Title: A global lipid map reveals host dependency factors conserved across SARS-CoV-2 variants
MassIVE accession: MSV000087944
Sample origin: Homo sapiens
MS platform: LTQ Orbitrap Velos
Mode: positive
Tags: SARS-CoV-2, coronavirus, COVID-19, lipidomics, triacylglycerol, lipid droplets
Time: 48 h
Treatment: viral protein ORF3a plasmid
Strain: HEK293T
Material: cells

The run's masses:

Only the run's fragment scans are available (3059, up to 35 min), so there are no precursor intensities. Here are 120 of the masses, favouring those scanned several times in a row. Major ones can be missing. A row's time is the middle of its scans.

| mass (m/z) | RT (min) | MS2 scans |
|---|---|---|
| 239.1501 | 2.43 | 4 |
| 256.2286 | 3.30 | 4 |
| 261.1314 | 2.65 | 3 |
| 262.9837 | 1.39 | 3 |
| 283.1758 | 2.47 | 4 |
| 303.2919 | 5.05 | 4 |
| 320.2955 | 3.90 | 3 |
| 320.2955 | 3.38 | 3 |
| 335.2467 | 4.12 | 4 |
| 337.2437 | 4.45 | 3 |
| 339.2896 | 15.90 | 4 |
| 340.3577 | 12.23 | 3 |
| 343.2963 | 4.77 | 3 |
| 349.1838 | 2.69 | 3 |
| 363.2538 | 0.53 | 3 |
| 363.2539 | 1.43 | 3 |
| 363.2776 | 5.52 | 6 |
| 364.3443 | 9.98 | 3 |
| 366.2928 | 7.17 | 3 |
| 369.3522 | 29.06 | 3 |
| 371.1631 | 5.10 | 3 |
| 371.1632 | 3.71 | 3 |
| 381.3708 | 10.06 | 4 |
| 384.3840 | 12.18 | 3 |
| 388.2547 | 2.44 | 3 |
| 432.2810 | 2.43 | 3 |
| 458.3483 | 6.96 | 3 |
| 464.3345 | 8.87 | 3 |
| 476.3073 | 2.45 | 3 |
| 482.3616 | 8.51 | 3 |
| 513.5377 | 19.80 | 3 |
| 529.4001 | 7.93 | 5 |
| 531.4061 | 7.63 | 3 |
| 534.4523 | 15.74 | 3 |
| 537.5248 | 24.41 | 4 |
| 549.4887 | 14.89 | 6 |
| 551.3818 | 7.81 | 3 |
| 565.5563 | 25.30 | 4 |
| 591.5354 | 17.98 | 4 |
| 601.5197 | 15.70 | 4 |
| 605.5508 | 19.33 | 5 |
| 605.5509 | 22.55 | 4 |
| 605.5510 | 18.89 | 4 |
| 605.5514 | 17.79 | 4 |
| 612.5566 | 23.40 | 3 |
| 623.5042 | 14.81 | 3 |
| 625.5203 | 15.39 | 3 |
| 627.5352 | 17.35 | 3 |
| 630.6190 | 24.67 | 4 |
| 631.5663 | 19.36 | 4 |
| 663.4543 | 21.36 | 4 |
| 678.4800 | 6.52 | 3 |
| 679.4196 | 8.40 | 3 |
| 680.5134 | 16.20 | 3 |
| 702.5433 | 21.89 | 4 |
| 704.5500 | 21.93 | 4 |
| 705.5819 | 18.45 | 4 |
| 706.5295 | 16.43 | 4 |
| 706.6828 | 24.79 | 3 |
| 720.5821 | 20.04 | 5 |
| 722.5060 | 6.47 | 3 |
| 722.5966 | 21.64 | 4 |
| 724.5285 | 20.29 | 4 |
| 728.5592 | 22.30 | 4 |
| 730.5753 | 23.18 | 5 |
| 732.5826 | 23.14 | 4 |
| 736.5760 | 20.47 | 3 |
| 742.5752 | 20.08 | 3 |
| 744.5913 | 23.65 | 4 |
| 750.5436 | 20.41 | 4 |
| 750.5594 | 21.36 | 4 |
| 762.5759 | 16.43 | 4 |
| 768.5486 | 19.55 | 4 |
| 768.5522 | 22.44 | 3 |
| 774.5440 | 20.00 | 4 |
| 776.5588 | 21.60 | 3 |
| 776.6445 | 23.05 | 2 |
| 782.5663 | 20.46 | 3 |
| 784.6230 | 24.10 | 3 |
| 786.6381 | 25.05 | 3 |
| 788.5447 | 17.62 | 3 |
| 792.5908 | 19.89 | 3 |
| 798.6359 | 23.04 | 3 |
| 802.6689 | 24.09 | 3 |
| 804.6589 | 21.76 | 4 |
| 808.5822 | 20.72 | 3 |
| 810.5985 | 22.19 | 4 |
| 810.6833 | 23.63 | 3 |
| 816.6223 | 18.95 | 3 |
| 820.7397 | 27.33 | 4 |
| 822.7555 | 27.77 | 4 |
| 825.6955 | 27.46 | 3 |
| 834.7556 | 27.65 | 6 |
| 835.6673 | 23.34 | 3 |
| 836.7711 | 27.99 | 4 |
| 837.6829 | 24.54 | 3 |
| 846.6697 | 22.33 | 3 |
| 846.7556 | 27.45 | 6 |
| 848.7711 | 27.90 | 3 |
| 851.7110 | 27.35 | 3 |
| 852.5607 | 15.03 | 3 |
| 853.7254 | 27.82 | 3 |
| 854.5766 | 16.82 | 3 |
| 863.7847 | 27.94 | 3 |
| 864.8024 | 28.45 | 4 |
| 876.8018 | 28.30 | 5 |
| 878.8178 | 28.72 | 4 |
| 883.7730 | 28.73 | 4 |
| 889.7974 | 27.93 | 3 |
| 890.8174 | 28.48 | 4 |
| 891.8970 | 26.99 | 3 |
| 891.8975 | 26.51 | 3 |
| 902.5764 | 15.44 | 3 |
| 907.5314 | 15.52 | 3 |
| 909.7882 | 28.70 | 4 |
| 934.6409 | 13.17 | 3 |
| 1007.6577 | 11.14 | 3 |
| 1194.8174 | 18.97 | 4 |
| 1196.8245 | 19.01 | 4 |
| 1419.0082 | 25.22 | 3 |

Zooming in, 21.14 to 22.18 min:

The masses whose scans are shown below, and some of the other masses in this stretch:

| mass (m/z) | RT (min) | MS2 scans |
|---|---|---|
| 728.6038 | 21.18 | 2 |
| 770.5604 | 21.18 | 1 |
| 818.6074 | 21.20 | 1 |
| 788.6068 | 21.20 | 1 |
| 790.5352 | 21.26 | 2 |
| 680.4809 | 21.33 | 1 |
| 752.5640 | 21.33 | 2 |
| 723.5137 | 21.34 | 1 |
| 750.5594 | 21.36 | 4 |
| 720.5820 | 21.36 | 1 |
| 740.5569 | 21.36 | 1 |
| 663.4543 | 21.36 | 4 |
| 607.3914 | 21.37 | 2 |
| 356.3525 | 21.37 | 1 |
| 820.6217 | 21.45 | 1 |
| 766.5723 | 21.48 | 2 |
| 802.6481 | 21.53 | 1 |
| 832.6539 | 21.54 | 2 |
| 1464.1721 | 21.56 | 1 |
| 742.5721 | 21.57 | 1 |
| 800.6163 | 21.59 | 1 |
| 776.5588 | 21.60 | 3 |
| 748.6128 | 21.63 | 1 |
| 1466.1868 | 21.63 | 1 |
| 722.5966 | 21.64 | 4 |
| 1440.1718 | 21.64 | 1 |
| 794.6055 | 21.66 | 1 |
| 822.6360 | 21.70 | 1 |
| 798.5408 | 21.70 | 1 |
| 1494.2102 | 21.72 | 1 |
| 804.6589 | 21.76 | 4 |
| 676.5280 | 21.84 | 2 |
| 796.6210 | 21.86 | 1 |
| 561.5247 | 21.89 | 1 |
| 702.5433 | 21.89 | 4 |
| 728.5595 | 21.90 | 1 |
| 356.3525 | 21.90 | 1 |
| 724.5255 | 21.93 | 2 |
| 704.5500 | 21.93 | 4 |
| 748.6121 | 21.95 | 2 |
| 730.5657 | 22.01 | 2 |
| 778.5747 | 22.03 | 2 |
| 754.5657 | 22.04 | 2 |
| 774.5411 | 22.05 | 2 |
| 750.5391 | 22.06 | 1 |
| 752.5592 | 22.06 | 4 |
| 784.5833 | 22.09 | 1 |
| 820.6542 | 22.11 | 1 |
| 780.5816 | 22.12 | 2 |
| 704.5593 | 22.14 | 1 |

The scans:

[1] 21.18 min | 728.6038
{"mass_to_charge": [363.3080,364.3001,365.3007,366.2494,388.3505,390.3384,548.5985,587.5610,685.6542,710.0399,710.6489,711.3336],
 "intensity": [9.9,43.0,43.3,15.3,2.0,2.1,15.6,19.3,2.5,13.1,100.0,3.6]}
Best ion formula, uncertain: C42H82NO8+. A better scan would help confirm this. Much of the strong signal is not assigned to this ion.

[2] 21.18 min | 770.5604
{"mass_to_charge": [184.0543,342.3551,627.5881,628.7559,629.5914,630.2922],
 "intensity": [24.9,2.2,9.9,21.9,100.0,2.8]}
Best ion formula, uncertain: C43H79NO8P+. What was isolated is the M+2 isotope of that ion.

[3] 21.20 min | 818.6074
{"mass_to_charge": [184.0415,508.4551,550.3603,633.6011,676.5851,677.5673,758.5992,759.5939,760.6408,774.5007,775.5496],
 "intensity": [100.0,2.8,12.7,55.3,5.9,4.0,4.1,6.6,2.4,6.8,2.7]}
Best ion formula, uncertain: C48H85NO7P+. A better scan would help confirm this. Much of the strong signal is not assigned to this ion.

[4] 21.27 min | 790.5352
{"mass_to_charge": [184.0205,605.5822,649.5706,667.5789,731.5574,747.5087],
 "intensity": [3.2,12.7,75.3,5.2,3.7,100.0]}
Best ion formula, uncertain: C43H78NNaO8P+. A better scan would help confirm this. Much of the strong signal is not assigned to this ion.

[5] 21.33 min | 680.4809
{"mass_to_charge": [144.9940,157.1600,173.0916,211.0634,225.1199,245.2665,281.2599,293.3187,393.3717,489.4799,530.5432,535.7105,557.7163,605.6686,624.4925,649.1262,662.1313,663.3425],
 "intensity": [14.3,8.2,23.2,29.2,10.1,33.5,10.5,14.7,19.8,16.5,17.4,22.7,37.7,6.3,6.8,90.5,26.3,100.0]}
Best ion formula, uncertain: C42H67NO4P+. Another ion of the same compound would help confirm this. Much of the strong signal is not assigned to this ion.

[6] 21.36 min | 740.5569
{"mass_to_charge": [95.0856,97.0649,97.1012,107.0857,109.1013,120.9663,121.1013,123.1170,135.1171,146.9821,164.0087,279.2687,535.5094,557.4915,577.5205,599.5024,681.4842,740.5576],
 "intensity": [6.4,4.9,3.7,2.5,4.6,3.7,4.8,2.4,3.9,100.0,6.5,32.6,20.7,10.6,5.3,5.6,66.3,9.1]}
Ion C40H80NNaO7P+, likely [M+Na]+ of C40H80NO7P; structure open. Estimated probability 0.88. Class: Glycerophospholipids.
Fragment ions:
- 95.0856 C7H11+
- 97.0649 C6H9O+
- 109.1013 C8H13+
- 121.1013 C9H13+
- 146.9821 C2H5NaO4P+
- 164.0087 C2H8NNaO4P+
- 279.2687 C19H35O+
- 535.5094 C35H67O3+
- 557.4915 C35H66NaO3+
- 577.5205 C37H69O4+
- 681.4842 C37H71NaO7P+ loss of C3H9N
- 740.5576 C40H80NNaO7P+ precursor

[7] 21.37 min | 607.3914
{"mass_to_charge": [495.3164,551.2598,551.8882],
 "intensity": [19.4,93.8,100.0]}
Best ion formula, uncertain: C38H56O4P+. A better scan would help confirm this. Much of the strong signal is not assigned to this ion.

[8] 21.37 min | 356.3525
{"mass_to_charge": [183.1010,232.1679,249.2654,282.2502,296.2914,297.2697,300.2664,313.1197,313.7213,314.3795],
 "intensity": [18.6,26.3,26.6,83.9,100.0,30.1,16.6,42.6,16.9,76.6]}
Best ion formula, uncertain: C22H46NO2+. Much of the strong signal is not assigned to this ion.

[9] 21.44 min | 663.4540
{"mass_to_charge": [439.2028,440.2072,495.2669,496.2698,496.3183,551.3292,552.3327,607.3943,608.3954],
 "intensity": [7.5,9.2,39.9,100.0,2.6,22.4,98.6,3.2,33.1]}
Likely Tris(2,4-di-tert-butylphenyl)phosphate, CC(C)(C)c1ccc(OP(=O)(Oc2ccc(C(C)(C)C)cc2C(C)(C)C)Oc2ccc(C(C)(C)C)cc2C(C)(C)C)c(C(C)(C)C)c1 (C42H63O4P, [M+H]+).

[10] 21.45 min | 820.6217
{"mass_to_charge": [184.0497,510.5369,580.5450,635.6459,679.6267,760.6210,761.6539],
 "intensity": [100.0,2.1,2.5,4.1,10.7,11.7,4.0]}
Best ion formula, uncertain: C48H87NO7P+. A better scan would help confirm this. Estimated probability 0.72.
Fragment ions:
- 679.6267 C46H81NO2+•

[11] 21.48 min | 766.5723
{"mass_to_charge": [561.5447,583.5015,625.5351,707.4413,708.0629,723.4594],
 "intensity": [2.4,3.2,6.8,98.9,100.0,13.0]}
Best ion formula, uncertain: C44H81NO7P+. A better scan would help confirm this. Much of the strong signal is not assigned to this ion.

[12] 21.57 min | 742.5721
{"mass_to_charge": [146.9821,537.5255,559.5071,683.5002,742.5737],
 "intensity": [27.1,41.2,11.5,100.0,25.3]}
Ion C40H82NNaO7P+, likely [M+Na]+ of C40H82NO7P; structure open. Estimated probability 0.95.
Fragment ions:
- 146.9821 C2H5NaO4P+
- 537.5255 C35H69O3+
- 559.5071 C35H68NaO3+
- 683.5002 C37H73NaO7P+ loss of C3H9N
- 742.5737 C40H82NNaO7P+ precursor

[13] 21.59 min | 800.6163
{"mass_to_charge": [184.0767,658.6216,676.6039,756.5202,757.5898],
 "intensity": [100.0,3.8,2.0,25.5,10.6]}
Ion C45H87NO8P+, likely [M+H]+ of C45H86NO8P; structure open. Estimated probability 0.93. Class: Glycerophospholipids.
Fragment ions:
- 184.0767 C12H10NO+

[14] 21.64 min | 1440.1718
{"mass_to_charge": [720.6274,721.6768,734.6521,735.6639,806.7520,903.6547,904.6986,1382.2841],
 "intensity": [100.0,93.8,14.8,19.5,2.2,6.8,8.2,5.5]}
Best ion formula, uncertain: C80H165N2O14P2+. Another ion of the same compound would help confirm this. Much of the strong signal is not assigned to this ion.

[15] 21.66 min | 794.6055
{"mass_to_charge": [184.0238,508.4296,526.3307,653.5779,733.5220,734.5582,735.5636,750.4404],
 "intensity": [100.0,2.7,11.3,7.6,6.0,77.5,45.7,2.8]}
Best ion formula, uncertain: C46H85NO7P+. A better scan would help confirm this.

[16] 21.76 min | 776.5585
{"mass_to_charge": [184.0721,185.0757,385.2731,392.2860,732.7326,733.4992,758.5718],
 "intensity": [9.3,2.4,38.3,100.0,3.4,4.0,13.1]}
Best ion formula, uncertain: C45H79NO7P+. A better scan would help confirm this.

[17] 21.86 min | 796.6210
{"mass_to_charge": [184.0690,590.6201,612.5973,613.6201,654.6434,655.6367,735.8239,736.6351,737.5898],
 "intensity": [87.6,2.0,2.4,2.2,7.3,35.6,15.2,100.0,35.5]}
Best ion formula, uncertain: C46H87NO7P+. A better scan would help confirm this.

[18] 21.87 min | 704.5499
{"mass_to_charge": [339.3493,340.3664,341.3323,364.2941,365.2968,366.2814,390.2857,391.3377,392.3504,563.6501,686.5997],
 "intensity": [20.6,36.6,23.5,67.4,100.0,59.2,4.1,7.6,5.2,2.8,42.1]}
Best ion formula, uncertain: C39H77NO7P+. What was isolated is the M+2 isotope of that ion.

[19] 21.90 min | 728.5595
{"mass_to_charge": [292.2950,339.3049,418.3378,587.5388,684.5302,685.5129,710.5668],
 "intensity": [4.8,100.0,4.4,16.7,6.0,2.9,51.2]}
Best ion formula, uncertain: C41H79NO7P+. Estimated probability 0.64.
Fragment ions:
- 339.3049 C25H39+
- 587.5388 C39H71O3+

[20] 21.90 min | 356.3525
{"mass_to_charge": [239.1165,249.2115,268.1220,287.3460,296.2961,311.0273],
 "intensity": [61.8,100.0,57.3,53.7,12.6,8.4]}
The ion is C22H46NO2+. Much of the strong signal is not assigned to this ion.

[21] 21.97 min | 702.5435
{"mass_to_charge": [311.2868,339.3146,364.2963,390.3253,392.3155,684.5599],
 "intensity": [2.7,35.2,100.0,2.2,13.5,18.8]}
Best ion formula, uncertain: C39H77NO7P+. A better scan would help confirm this.

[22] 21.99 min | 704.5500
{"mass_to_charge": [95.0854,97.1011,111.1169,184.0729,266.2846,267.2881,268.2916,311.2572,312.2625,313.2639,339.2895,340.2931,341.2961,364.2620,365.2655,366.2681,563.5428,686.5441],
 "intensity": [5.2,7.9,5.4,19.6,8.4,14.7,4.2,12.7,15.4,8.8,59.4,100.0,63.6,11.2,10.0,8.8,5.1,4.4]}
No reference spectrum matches. No formula scored well. By mass alone: 111.1169 C8H15+, 97.1011 C7H13+, 95.0854 C7H11+.

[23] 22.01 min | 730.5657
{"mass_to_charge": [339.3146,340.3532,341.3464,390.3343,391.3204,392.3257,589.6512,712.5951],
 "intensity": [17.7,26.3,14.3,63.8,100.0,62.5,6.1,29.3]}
Best ion formula, uncertain: C41H79NO7P+. What was isolated is the M+2 isotope of that ion.

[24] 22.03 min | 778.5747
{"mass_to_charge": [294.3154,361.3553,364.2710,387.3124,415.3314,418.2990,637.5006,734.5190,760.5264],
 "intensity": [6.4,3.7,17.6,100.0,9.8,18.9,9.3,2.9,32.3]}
Best ion formula, uncertain: C45H81NO7P+. A better scan would help confirm this.

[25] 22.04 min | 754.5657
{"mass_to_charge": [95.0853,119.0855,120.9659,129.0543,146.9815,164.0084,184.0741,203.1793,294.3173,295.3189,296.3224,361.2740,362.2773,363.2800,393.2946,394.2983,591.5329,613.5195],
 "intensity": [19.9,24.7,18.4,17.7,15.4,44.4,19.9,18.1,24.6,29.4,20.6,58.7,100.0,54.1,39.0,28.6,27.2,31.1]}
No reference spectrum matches. No formula scored well. By mass alone: 129.0543 C6H9O3+, 119.0855 C9H11+, 95.0853 C7H11+.

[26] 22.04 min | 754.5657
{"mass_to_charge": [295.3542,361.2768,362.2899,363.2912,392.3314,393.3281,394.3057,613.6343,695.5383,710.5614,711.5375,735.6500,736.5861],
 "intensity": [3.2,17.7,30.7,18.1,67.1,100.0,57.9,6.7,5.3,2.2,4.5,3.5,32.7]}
Best ion formula, uncertain: C43H79NO7P+. What was isolated is the M+2 isotope of that ion. Estimated probability 0.55.

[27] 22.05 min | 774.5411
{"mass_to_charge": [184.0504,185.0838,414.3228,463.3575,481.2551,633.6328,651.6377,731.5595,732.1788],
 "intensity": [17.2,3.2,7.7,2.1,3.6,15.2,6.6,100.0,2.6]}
Best ion formula, uncertain: C43H78NNaO7P+. A better scan would help confirm this. Much of the strong signal is not assigned to this ion.

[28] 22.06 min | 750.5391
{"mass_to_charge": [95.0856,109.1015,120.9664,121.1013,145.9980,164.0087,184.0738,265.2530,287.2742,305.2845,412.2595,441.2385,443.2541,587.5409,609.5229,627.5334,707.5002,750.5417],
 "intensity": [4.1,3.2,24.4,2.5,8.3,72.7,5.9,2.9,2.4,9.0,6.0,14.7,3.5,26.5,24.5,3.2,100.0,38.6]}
Best ion formula, uncertain: C41H78NNaO7P+. Another ion of the same compound would help confirm this. Estimated probability 0.54.
Fragment ions:
- 95.0856 C7H11+
- 145.9980 C2H6NNaO3P+
- 164.0087 C2H8NNaO4P+
- 305.2845 C21H37O+
- 412.2595 C20H40NNaO4P+
- 441.2385 C21H39NaO6P+
- 587.5409 C39H71O3+
- 707.5002 C39H73NaO7P+ loss of C2H5N
- 750.5417 C41H78NNaO7P+ precursor

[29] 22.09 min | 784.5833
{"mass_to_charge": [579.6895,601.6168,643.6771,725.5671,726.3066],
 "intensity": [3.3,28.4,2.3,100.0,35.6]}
Best ion formula, uncertain: C42H84NNaO8P+. A better scan would help confirm this.

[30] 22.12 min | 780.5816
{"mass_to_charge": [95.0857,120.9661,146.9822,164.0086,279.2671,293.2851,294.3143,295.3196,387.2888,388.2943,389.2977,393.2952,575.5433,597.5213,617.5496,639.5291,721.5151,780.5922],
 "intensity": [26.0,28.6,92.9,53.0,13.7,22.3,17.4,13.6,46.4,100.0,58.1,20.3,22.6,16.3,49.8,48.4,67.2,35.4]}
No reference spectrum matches. No formula scored well. By mass alone: 95.0857 C7H11+.

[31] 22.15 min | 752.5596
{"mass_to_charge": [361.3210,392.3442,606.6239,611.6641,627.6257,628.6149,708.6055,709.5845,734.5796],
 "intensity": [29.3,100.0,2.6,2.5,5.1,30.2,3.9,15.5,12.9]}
Probably PE 38:3, C43H80NO8P, as [M+H-H2O]+. Estimated probability 0.77.

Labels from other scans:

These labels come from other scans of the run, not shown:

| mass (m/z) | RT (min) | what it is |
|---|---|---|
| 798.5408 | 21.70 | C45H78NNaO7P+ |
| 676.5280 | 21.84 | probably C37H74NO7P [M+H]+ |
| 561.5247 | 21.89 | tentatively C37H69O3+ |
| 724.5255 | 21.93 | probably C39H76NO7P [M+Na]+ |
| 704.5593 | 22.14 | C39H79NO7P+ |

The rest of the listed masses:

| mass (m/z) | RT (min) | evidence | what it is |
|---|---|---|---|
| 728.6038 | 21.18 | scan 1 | tentatively C42H82NO8+ (the spectrum may be mixed) |
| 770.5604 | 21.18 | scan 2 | perhaps an isotope peak of C43H79NO8P+ |
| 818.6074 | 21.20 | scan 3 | tentatively C48H85NO7P+ (the spectrum may be mixed) |
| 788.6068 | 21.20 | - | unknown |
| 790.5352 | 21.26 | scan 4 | tentatively C43H78NNaO8P+ (the spectrum may be mixed) |
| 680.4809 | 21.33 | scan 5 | tentatively C42H67NO4P+ (the spectrum may be mixed) |
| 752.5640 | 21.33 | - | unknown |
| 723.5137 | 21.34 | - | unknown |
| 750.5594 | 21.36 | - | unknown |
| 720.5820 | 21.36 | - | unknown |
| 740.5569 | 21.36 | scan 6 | probably C40H80NO7P [M+Na]+ |
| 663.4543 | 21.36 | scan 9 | likely Tris(2,4-di-tert-butylphenyl)phosphate, C42H63O4P [M+H]+, usually a lab contaminant |
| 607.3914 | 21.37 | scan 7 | tentatively C38H56O4P+ (the spectrum may be mixed) |
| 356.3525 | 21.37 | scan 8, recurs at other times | tentatively C22H46NO2+ (the spectrum may be mixed) (perhaps background, or a peak's tail) |
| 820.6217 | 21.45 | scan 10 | tentatively C48H87NO7P+ |
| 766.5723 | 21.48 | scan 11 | tentatively C44H81NO7P+ (the spectrum may be mixed) |
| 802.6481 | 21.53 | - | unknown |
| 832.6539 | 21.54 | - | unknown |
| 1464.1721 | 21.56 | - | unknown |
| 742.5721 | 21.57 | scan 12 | probably C40H82NO7P [M+Na]+ |
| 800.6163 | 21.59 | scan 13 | probably C45H86NO8P [M+H]+ |
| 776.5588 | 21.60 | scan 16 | tentatively C45H79NO7P+ |
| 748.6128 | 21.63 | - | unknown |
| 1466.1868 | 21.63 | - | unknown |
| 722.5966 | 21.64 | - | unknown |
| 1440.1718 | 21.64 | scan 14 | tentatively C80H165N2O14P2+ (the spectrum may be mixed) |
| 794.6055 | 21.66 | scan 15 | tentatively C46H85NO7P+ |
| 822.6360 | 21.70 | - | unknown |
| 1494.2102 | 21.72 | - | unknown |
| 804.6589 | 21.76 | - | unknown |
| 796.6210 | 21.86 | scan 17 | tentatively C46H87NO7P+ |
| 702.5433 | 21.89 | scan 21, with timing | probably [M+H]+ of the molecule that gives 724.5255 (C39H76NO7P) |
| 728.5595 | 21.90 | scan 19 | tentatively C41H79NO7P+ |
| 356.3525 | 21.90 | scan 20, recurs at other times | probably C22H46NO2+ (the spectrum may be mixed) (perhaps background, or a peak's tail) |
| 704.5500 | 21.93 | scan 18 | perhaps an isotope peak of C39H77NO7P+ |
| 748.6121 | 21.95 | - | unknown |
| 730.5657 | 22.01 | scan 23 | perhaps an isotope peak of C41H79NO7P+ |
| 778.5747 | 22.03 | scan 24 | tentatively C45H81NO7P+ |
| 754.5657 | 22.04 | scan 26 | perhaps an isotope peak of C43H79NO7P+ |
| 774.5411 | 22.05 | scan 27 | tentatively C43H78NNaO7P+ (the spectrum may be mixed) |
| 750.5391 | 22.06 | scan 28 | tentatively C41H78NNaO7P+ |
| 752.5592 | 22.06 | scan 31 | likely PE 38:3, C43H80NO8P [M+H-H2O]+ |
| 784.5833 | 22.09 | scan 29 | tentatively C42H84NNaO8P+ |
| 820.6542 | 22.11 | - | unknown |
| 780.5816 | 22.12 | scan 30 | unknown |

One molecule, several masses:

- At 21.93 min, 2 masses probably come from one molecule, C39H76NO7P: 724.5255 [M+Na]+ and 702.5433 [M+H]+.